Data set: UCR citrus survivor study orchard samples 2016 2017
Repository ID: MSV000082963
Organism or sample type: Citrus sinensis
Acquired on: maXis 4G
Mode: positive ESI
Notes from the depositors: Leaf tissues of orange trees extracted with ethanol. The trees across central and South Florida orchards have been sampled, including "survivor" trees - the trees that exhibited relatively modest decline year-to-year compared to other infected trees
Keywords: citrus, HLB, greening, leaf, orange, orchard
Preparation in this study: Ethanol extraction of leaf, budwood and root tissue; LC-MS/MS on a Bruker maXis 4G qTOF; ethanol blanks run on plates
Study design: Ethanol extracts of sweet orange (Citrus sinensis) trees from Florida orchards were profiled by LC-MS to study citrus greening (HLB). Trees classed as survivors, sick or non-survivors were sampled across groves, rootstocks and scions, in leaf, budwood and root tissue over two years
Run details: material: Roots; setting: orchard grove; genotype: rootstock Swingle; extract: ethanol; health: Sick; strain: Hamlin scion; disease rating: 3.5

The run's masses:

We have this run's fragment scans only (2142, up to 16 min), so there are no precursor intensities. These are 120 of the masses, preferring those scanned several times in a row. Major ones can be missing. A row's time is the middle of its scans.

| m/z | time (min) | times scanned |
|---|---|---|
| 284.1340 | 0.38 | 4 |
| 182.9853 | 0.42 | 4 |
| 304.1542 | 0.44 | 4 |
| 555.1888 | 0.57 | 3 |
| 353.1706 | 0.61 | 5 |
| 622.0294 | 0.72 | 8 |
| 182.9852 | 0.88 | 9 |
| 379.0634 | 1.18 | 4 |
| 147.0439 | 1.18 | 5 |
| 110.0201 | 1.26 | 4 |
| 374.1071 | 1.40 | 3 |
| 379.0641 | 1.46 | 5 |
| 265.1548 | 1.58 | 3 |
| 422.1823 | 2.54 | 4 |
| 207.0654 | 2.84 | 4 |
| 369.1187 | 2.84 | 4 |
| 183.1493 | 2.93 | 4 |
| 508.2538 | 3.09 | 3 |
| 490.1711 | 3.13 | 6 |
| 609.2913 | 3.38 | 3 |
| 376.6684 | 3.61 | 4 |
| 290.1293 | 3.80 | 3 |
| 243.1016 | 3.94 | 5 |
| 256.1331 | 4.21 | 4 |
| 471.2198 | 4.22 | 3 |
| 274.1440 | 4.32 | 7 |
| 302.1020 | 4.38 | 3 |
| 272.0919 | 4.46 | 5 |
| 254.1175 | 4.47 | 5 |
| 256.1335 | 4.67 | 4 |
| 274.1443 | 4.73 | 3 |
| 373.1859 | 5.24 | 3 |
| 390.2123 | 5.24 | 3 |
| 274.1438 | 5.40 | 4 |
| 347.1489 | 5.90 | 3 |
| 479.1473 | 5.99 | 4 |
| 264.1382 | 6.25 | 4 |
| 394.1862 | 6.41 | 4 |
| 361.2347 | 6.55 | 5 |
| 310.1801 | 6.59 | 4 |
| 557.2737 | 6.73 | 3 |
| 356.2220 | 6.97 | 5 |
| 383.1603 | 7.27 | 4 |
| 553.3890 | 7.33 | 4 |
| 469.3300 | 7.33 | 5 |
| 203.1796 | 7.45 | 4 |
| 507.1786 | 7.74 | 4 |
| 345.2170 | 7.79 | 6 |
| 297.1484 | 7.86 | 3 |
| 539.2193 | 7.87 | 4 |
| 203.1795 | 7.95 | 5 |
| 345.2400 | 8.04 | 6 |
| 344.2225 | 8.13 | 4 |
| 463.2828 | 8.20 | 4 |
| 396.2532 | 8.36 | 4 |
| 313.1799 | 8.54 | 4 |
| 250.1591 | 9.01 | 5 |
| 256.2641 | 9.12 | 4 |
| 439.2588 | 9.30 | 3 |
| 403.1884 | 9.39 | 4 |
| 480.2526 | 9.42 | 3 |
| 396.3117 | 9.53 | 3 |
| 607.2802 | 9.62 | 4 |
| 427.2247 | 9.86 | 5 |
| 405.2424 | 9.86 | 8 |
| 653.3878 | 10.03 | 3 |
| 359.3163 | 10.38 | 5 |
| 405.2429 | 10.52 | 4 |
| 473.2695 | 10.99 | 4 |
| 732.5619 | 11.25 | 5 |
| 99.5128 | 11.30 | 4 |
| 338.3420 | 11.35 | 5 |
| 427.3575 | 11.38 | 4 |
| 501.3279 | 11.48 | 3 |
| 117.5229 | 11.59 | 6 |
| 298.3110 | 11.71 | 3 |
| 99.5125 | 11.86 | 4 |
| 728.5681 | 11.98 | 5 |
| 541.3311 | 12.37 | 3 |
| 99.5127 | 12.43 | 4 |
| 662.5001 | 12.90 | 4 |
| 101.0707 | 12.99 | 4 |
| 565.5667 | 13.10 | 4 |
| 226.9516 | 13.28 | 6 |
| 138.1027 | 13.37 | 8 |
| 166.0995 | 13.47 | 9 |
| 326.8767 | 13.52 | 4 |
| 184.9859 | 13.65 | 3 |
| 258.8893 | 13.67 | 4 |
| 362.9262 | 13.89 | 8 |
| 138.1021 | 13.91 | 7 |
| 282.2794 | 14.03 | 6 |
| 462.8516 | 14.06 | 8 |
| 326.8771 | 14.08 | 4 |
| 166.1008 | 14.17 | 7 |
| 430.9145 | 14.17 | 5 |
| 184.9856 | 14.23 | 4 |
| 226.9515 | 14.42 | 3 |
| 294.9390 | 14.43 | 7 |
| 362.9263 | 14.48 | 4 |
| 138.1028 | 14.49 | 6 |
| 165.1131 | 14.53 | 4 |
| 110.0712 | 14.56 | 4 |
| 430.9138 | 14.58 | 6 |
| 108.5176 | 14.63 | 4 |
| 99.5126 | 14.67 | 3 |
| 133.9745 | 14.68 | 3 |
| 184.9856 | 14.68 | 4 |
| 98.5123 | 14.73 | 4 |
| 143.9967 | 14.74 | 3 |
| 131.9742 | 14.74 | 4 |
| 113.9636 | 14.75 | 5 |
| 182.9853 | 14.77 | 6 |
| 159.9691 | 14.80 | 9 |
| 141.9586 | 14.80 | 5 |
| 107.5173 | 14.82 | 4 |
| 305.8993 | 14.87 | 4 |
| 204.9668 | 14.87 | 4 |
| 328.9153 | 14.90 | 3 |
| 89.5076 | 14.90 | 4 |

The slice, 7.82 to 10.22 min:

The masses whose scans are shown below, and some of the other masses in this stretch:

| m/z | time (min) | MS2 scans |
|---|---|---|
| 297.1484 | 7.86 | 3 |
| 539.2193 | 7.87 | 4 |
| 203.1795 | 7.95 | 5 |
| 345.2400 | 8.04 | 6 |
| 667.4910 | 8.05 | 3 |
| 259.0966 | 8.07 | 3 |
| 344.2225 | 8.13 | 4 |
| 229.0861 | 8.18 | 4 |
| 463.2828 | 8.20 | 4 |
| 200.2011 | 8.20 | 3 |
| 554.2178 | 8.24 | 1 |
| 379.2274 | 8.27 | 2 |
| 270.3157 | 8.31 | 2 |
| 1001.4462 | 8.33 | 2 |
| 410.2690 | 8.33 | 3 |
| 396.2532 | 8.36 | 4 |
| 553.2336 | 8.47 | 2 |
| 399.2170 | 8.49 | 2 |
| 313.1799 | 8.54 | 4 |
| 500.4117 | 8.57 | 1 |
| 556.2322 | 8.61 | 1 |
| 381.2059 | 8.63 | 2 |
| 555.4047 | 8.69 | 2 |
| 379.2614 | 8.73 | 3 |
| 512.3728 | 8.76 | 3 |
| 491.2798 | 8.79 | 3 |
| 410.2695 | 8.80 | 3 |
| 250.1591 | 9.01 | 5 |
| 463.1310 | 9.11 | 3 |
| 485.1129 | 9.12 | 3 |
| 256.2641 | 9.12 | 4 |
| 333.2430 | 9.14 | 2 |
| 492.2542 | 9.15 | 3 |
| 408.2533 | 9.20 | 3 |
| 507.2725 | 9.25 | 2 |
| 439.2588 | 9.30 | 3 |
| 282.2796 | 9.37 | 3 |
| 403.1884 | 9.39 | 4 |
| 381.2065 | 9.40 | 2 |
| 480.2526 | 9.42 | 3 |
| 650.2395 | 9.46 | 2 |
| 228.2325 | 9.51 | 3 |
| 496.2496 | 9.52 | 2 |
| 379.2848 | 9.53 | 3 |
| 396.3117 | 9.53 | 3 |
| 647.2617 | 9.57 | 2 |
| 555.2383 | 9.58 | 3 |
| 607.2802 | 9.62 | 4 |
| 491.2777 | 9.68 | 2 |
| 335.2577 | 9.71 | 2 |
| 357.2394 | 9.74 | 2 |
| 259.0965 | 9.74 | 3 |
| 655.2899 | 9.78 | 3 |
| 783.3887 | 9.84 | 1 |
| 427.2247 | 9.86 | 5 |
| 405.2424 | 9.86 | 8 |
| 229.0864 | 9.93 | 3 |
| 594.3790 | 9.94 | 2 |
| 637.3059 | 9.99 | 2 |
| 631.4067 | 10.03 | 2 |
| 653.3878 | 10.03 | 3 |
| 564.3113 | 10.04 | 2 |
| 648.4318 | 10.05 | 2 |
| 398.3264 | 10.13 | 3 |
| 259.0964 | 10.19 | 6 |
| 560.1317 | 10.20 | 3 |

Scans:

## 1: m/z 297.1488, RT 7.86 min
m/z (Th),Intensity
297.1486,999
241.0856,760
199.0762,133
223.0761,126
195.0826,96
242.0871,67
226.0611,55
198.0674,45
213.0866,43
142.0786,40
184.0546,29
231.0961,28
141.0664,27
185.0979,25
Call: Composition C19H21O3+; not identified further. Estimated probability 1.00.
Candidates for C19H20O3 [M+H]+, with the chance of each: CC(C)=CCc1c2c(cc3ccc(=O)oc13)C=CC(C)(C)O2: 34% | CC(C)=CCc1cc2cc3c(cc2oc1=O)OC(C)(C)C=C3: 10% | not listed: 56%
Peak assignments: 297.1486 precursor | 241.0856 C15H13O3+ | 223.0761 C15H11O2+ | 199.0762 C13H11O2+

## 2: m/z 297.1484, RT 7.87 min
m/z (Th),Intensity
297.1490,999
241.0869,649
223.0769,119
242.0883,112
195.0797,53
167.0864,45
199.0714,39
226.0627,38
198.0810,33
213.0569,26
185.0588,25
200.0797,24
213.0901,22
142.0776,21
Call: Composition C19H21O3+; not identified further. Estimated probability 1.00.
Candidates for C19H20O3 [M+H]+, with the chance of each: CC(C)=CCc1c2c(cc3ccc(=O)oc13)C=CC(C)(C)O2: 34% | CC(C)=CCc1cc2cc3c(cc2oc1=O)OC(C)(C)C=C3: 10% | not listed: 56%
Peak assignments: 297.1490 precursor | 241.0869 C15H13O3+ | 223.0769 C15H11O2+ | 195.0797 C14H11O+ | 167.0864 C13H11+

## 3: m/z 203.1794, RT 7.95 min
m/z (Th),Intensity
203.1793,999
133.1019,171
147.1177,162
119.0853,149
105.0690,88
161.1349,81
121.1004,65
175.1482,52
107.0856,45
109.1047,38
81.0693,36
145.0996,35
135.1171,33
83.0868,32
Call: Composition C15H23+; not identified further. Estimated probability 1.00.
Peak assignments: 203.1793 precursor | 175.1482 C13H19+ | 147.1177 C11H15+ | 135.1171 C10H15+ | 133.1019 C10H13+ | 121.1004 C9H13+ | 119.0853 C9H11+ | 107.0856 C8H11+ | 105.0690 C8H9+ | 83.0868 C6H11+ | 81.0693 C6H9+

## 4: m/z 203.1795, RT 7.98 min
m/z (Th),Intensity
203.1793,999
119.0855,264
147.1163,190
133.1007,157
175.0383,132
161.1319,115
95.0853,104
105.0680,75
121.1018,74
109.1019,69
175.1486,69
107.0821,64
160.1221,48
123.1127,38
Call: Composition C15H23+; not identified further. Estimated probability 1.00.
Peak assignments: 203.1793 precursor | 175.1486 C13H19+ | 161.1319 C12H17+ | 147.1163 C11H15+ | 133.1007 C10H13+ | 121.1018 C9H13+ | 119.0855 C9H11+ | 109.1019 C8H13+ | 95.0853 C7H11+

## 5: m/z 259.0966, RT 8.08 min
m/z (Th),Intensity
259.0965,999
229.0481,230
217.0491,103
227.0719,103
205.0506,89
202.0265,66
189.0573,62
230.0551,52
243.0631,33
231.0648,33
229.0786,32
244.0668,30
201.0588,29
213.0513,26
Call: Ion C15H15O4+, likely [M+H]+ of C15H14O4; structure open. Estimated probability 0.87.
Candidates for C15H14O4 [M+H]+, with the chance of each: Xanthoxyletin, COc1c2c(cc3oc(=O)ccc13)OC(C)(C)C=C2: 24% | 5-Methoxyseselin, COc1cc2c(c3oc(=O)ccc13)C=CC(C)(C)O2: 7% | not listed: 69%
Peak assignments: 259.0965 precursor | 231.0648 C13H11O4+ | 229.0481 C13H9O4+ | 227.0719 C14H11O3+ | 217.0491 C12H9O4+ | 205.0506 C11H9O4+

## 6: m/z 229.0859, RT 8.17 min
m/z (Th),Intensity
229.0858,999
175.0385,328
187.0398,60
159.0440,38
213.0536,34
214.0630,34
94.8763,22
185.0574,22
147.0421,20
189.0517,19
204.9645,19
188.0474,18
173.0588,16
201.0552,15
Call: Composition C14H13O3+; not identified further. Estimated probability 1.00. Likely class: Coumarins and derivatives.
Peak assignments: 229.0858 precursor | 213.0536 C13H9O3+ | 201.0552 C12H9O3+ | 187.0398 C11H7O3+ | 175.0385 C10H7O3+ | 173.0588 C11H9O2+ | 159.0440 C10H7O2+

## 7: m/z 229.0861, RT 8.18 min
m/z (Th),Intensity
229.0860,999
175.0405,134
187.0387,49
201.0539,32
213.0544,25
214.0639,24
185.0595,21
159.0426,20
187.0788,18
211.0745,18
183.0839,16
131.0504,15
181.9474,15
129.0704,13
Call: Composition C14H13O3+; not identified further. Estimated probability 1.00.
Peak assignments: 229.0860 precursor | 213.0544 C13H9O3+ | 211.0745 C14H11O2+ | 201.0539 C12H9O3+ | 187.0387 C11H7O3+ | 185.0595 C12H9O2+ | 175.0405 C10H7O3+ | 131.0504 C9H7O+ | 129.0704 C10H9+

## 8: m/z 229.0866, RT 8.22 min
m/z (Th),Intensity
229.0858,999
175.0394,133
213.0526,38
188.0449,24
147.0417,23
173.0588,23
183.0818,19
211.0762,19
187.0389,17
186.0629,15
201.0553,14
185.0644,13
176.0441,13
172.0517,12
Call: Ion C14H13O3+, likely [M+H]+ of C14H12O3; structure open. Estimated probability 0.93.
Candidates for C14H12O3 [M+H]+, with the chance of each: Seselin, CC1(C)C=Cc2c(ccc3ccc(=O)oc23)O1: 19% | Xanthyletin, CC1(C)C=Cc2cc3ccc(=O)oc3cc2O1: 11% | not listed: 70%
Peak assignments: 229.0858 precursor | 211.0762 C14H11O2+ | 201.0553 C12H9O3+ | 187.0389 C11H7O3+ | 183.0818 C13H11O+ | 175.0394 C10H7O3+ | 173.0588 C11H9O2+

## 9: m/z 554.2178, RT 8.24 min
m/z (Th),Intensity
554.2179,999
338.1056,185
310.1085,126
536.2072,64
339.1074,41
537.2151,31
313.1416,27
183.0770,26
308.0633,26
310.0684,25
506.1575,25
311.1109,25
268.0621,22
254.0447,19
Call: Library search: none. Formula candidates: C25H36N3O9S+ 0.12. Precursor loses H2O to 536.2072.

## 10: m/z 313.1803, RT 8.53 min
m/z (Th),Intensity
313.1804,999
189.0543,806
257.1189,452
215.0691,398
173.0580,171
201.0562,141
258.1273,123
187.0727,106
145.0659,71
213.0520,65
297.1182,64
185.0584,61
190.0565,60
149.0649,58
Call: Ion C20H25O3+, likely [M+H]+ of C20H24O3; structure open. Estimated probability 0.92.
Peak assignments: 313.1804 precursor | 257.1189 C16H17O3+ | 215.0691 C13H11O3+ | 201.0562 C12H9O3+ | 189.0543 C11H9O3+ | 185.0584 C12H9O2+ | 145.0659 C10H9O+

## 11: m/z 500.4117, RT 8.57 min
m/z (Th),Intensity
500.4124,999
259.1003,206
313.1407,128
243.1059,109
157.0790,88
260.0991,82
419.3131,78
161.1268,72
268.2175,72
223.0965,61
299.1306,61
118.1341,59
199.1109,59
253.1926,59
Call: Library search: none. No formula scored well. Low-mass fragments fit 118.1341 C5H16N3+.

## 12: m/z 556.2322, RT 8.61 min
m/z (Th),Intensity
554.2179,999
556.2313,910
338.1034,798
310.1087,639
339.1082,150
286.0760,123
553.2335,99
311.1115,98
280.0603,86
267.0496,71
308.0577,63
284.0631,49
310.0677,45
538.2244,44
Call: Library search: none. Formula candidates: C30H38NO7S+ 0.10.

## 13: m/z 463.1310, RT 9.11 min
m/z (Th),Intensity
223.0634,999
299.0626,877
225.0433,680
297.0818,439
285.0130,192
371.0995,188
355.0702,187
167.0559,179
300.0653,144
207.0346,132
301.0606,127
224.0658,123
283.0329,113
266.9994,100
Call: Likely siloxane background ion. Estimated probability 0.92.

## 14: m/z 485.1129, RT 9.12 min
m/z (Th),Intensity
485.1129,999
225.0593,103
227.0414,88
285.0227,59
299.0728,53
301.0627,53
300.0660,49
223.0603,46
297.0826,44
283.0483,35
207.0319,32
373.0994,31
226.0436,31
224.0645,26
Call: Composition C23H21F3N2NaO3S+; not identified further. This ion alone may not settle the call. Estimated probability 0.90.
Peak assignments: 485.1129 precursor | 207.0319 C11H5FN2Na+

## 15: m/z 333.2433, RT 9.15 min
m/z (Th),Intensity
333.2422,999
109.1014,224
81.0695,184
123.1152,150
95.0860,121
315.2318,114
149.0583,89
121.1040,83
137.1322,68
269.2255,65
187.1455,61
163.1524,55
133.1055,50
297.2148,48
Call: Composition C21H33O3+; not identified further. Estimated probability 0.95.
Peak assignments: 333.2422 precursor | 315.2318 C21H31O2+ | 269.2255 C20H29+ | 137.1322 C10H17+ | 109.1014 C8H13+ | 95.0860 C7H11+ | 81.0695 C6H9+

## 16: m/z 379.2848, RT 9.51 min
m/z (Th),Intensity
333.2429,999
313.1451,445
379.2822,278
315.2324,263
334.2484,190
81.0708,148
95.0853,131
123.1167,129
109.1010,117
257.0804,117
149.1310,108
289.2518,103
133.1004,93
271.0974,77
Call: Composition C23H39O4+; not identified further. Estimated probability 0.96.
Peak assignments: 379.2822 precursor | 333.2429 C21H33O3+ | 315.2324 C21H31O2+ | 289.2518 C20H33O+ | 133.1004 C10H13+ | 123.1167 C9H15+ | 109.1010 C8H13+ | 95.0853 C7H11+ | 81.0708 C6H9+

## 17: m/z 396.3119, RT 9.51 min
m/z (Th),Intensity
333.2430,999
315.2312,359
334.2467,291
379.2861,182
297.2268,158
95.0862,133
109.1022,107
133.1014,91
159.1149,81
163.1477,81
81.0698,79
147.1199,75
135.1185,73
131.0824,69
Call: Composition C23H42NO4+; not identified further. Estimated probability 0.99.
Peak assignments: 379.2861 C23H39O4+ | 333.2430 C21H33O3+ | 315.2312 C21H31O2+ | 163.1477 C12H19+ | 133.1014 C10H13+ | 109.1022 C8H13+ | 95.0862 C7H11+ | 81.0698 C6H9+

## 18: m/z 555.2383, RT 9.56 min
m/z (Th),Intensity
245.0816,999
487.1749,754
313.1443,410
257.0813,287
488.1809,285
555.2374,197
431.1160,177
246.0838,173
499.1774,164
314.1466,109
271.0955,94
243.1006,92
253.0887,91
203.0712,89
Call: Ion C34H35O7+, likely [M+H]+ of C34H34O7; structure open. Estimated probability 0.92.
Peak assignments: 555.2374 precursor | 499.1774 C30H27O7+ | 487.1749 C29H27O7+ | 431.1160 C25H19O7+ | 313.1443 C19H21O4+ | 271.0955 C16H15O4+ | 257.0813 C15H13O4+ | 245.0816 C14H13O4+ | 243.1006 C15H15O3+ | 203.0712 C12H11O3+

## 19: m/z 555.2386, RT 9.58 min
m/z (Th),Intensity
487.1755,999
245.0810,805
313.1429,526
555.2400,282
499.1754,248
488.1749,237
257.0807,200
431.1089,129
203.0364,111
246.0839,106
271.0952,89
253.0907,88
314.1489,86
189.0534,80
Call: Ion C34H35O7+, likely [M+H]+ of C34H34O7; structure open. Estimated probability 0.92.
Peak assignments: 555.2400 precursor | 499.1754 C30H27O7+ | 487.1755 C29H27O7+ | 431.1089 C25H19O7+ | 313.1429 C19H21O4+ | 271.0952 C16H15O4+ | 257.0807 C15H13O4+ | 245.0810 C14H13O4+ | 189.0534 C11H9O3+

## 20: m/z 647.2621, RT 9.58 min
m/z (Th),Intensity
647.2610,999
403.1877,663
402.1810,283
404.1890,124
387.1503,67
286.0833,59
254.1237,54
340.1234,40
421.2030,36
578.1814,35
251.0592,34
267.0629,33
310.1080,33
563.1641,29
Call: Ion C38H40NaO8+, likely [M+Na]+ of C38H40O8; structure open. Estimated probability 0.91. Likely class: Coumarins and derivatives.
Candidates for C38H40O8 [M+Na]+, with the chance of each: C=CC(C)(C)c1cc2c(OC3c4c(ccc5ccc(=O)oc45)OC(C)(C)C3O)c3c(c(C(C)(C)C=C)c2oc1=O)OC(C)(C)C=C3: 29% | not listed: 71%
Peak assignments: 647.2610 precursor | 563.1641 C32H28NaO8+ | 421.2030 C26H29O5+ | 267.0629 C14H12NaO4+

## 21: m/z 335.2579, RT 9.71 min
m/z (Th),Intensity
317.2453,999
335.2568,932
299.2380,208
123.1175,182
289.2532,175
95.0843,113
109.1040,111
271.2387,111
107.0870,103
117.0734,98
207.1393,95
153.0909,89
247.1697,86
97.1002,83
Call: Composition C21H35O3+; not identified further. Estimated probability 0.99.
Peak assignments: 335.2568 precursor | 317.2453 C21H33O2+ | 299.2380 C21H31O+ | 289.2532 C20H33O+ | 247.1697 C16H23O2+ | 207.1393 C13H19O2+ | 153.0909 C9H13O2+ | 123.1175 C9H15+ | 107.0870 C8H11+ | 97.1002 C7H13+ | 95.0843 C7H11+

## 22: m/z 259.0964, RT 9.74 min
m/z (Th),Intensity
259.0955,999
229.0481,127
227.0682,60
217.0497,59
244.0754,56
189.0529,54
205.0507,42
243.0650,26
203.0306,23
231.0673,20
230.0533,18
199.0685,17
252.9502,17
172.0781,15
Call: Composition C15H15O4+; not identified further. Estimated probability 1.00.
Candidates for C15H14O4 [M+H]+, with the chance of each: Xanthoxyletin, COc1c2c(cc3oc(=O)ccc13)OC(C)(C)C=C2: 11% | Alloxanthoxyletin, COc1cc2oc(=O)ccc2c2c1C=CC(C)(C)O2: 4% | not listed: 85%
Peak assignments: 259.0955 precursor | 243.0650 C14H11O4+ | 231.0673 C13H11O4+ | 229.0481 C13H9O4+ | 217.0497 C12H9O4+ | 205.0507 C11H9O4+

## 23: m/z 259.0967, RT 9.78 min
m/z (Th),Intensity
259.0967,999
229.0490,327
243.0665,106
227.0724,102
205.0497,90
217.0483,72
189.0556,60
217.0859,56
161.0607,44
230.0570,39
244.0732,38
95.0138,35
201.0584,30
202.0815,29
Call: Ion C15H15O4+, likely [M+H]+ of C15H14O4; structure open. Estimated probability 0.86.
Candidates for C15H14O4 [M+H]+, with the chance of each: Xanthoxyletin, COc1c2c(cc3oc(=O)ccc13)OC(C)(C)C=C2: 24% | 5-Methoxyseselin, COc1cc2c(c3oc(=O)ccc13)C=CC(C)(C)O2: 7% | not listed: 69%
Peak assignments: 259.0967 precursor | 243.0665 C14H11O4+ | 229.0490 C13H9O4+ | 227.0724 C14H11O3+ | 217.0859 C13H13O3+ | 217.0483 C12H9O4+ | 205.0497 C11H9O4+ | 189.0556 C11H9O3+ | 161.0607 C10H9O2+ | 95.0138 C5H3O2+

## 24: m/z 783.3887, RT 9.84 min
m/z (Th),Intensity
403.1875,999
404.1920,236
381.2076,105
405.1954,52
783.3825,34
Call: Tentative composition C48H56NaO8+. Estimated probability 0.83.
Peak assignments: 783.3825 precursor | 381.2076 C24H29O4+

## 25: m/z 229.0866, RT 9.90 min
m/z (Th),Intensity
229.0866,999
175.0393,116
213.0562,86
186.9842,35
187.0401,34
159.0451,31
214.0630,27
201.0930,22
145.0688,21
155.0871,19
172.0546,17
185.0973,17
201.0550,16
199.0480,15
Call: Composition C14H13O3+; not identified further. Estimated probability 0.95.
Candidates, with the chance of each: 2-prop-1-en-2-yl-2,3-dihydrofuro[2,3-g]chromen-6-one, C=C(C)C1Cc2cc3oc(=O)ccc3cc2O1 as [M+H]+: 9% | Marmesin, CC(C)(O)C1Cc2cc3ccc(=O)oc3cc2O1 as [M+H-H2O]+: 7% | not listed: 84%
Peak assignments: 229.0866 precursor | 213.0562 C13H9O3+ | 201.0550 C12H9O3+ | 187.0401 C11H7O3+ | 185.0973 C13H13O+ | 175.0393 C10H7O3+ | 159.0451 C10H7O2+

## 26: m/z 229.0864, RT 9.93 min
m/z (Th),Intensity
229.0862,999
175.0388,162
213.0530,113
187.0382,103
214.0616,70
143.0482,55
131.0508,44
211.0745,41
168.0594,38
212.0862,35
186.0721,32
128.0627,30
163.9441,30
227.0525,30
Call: Composition C14H13O3+; not identified further. Estimated probability 1.00.
Candidates for C14H12O3 [M+H]+, with the chance of each: Seselin, CC1(C)C=Cc2c(ccc3ccc(=O)oc23)O1: 23% | 2,2-dimethylpyrano[2,3-b]chromen-5-one, CC1(C)C=Cc2c(oc3ccccc3c2=O)O1: 6% | CC1(C)C=Cc2oc(=O)c3ccccc3c2O1 (in silico): 3% | not listed: 68%
Peak assignments: 229.0862 precursor | 213.0530 C13H9O3+ | 211.0745 C14H11O2+ | 187.0382 C11H7O3+ | 175.0388 C10H7O3+ | 143.0482 C10H7O+

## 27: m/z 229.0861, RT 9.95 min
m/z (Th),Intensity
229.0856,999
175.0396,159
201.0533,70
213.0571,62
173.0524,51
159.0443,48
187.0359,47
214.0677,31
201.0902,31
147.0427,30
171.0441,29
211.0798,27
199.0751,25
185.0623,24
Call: Composition C14H13O3+; not identified further. Estimated probability 1.00. Likely class: Coumarins and derivatives.
Candidates, with the chance of each: angenomalin, C=C(C)C1Cc2c(ccc3ccc(=O)oc23)O1 as [M+H]+: 13% | 2-prop-1-en-2-yl-2,3-dihydrofuro[2,3-g]chromen-6-one, C=C(C)C1Cc2cc3oc(=O)ccc3cc2O1 as [M+H]+: 10% | Marmesin, CC(C)(O)C1Cc2cc3ccc(=O)oc3cc2O1 as [M+H-H2O]+: 5% | not listed: 72%
Peak assignments: 229.0856 precursor | 201.0902 C13H13O2+ | 201.0533 C12H9O3+ | 199.0751 C13H11O2+ | 175.0396 C10H7O3+ | 171.0441 C11H7O2+ | 159.0443 C10H7O2+

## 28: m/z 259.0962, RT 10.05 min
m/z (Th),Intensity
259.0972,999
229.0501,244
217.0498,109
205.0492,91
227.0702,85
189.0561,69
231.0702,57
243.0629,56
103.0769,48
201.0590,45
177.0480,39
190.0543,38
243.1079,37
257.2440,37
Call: Composition C15H15O4+; not identified further. Estimated probability 0.99.
Peak assignments: 259.0972 precursor | 229.0501 C13H9O4+ | 227.0702 C14H11O3+ | 217.0498 C12H9O4+ | 205.0492 C11H9O4+ | 189.0561 C11H9O3+

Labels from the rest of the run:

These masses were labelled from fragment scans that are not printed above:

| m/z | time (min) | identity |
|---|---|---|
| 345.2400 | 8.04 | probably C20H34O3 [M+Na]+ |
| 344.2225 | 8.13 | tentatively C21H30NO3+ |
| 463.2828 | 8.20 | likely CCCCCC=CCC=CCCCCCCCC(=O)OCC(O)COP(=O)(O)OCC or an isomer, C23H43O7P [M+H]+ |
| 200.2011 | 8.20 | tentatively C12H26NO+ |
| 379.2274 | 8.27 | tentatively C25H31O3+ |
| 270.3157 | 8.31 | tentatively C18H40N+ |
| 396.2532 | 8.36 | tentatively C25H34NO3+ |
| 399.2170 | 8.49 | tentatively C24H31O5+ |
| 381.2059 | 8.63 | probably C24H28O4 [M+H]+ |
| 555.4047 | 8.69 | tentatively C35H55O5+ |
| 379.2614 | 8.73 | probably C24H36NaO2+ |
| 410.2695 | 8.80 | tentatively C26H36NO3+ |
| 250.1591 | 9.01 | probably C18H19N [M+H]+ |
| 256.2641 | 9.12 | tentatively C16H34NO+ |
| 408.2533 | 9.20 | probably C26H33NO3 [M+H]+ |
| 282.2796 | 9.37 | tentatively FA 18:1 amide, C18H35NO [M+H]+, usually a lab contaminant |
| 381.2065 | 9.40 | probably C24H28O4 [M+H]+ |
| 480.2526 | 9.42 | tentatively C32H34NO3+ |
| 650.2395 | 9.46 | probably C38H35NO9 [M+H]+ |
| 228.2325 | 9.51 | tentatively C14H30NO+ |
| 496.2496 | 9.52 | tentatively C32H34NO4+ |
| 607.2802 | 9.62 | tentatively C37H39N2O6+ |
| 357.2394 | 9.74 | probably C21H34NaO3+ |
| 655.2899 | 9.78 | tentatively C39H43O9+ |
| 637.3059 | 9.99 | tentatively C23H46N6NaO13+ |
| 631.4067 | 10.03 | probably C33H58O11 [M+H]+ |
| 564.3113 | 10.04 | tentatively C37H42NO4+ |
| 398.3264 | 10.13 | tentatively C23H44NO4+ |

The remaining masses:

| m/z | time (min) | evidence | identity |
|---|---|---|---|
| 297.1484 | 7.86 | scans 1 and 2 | C19H21O3+ |
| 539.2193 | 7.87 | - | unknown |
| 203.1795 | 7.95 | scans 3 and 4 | C15H23+ |
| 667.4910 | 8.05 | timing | probably [2M+Na]+ of the molecule that gives 345.2400 (C20H34O3) |
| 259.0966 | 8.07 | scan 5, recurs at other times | probably C15H14O4 [M+H]+ (perhaps background, or a peak's tail) |
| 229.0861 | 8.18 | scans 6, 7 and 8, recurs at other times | probably C14H12O3 [M+H]+ (perhaps background, or a peak's tail) |
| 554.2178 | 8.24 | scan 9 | unknown |
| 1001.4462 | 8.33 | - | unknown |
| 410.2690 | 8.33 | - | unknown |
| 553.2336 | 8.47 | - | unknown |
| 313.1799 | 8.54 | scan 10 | probably C20H24O3 [M+H]+ |
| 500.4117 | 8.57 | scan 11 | unknown |
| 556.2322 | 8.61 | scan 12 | unknown |
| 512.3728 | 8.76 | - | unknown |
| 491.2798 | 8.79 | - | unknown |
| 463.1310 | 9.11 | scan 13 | probably a siloxane background ion |
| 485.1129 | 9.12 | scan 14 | probably C23H21F3N2NaO3S+ |
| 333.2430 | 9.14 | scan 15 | C21H33O3+ |
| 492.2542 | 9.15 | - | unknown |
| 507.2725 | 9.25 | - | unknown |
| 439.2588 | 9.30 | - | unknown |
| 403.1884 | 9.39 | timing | probably [M+Na]+ of the molecule that gives 381.2065 (C24H28O4) |
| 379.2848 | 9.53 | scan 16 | C23H39O4+ |
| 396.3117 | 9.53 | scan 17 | C23H42NO4+ |
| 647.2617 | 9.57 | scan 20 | probably C38H40O8 [M+Na]+ |
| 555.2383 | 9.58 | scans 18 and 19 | probably C34H34O7 [M+H]+ |
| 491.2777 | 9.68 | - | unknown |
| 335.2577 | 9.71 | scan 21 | C21H35O3+ |
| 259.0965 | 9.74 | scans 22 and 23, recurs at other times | probably C15H14O4 [M+H]+ (perhaps background, or a peak's tail) |
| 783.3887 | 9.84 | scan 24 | tentatively C48H56NaO8+ |
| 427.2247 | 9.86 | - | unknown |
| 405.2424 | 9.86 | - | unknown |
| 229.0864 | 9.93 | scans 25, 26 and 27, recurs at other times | C14H13O3+ (perhaps background, or a peak's tail) |
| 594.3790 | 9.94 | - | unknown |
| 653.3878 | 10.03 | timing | probably [M+Na]+ of the molecule that gives 631.4067 (C33H58O11) |
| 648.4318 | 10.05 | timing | probably [M+NH4]+ of the molecule that gives 631.4067 (C33H58O11) |
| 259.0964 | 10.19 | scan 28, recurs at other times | C15H15O4+ (perhaps background, or a peak's tail) |
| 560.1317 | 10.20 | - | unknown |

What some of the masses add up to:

- At 8.04 min, 2 masses probably come from one molecule, C20H34O3: 345.2400 [M+Na]+ and 667.4910 [2M+Na]+.
- At 9.40 min, 2 masses probably come from one molecule, C24H28O4: 381.2065 [M+H]+ and 403.1884 [M+Na]+.
- At 10.03 min, 3 masses probably come from one molecule, C33H58O11: 631.4067 [M+H]+, 653.3878 [M+Na]+ and 648.4318 [M+NH4]+.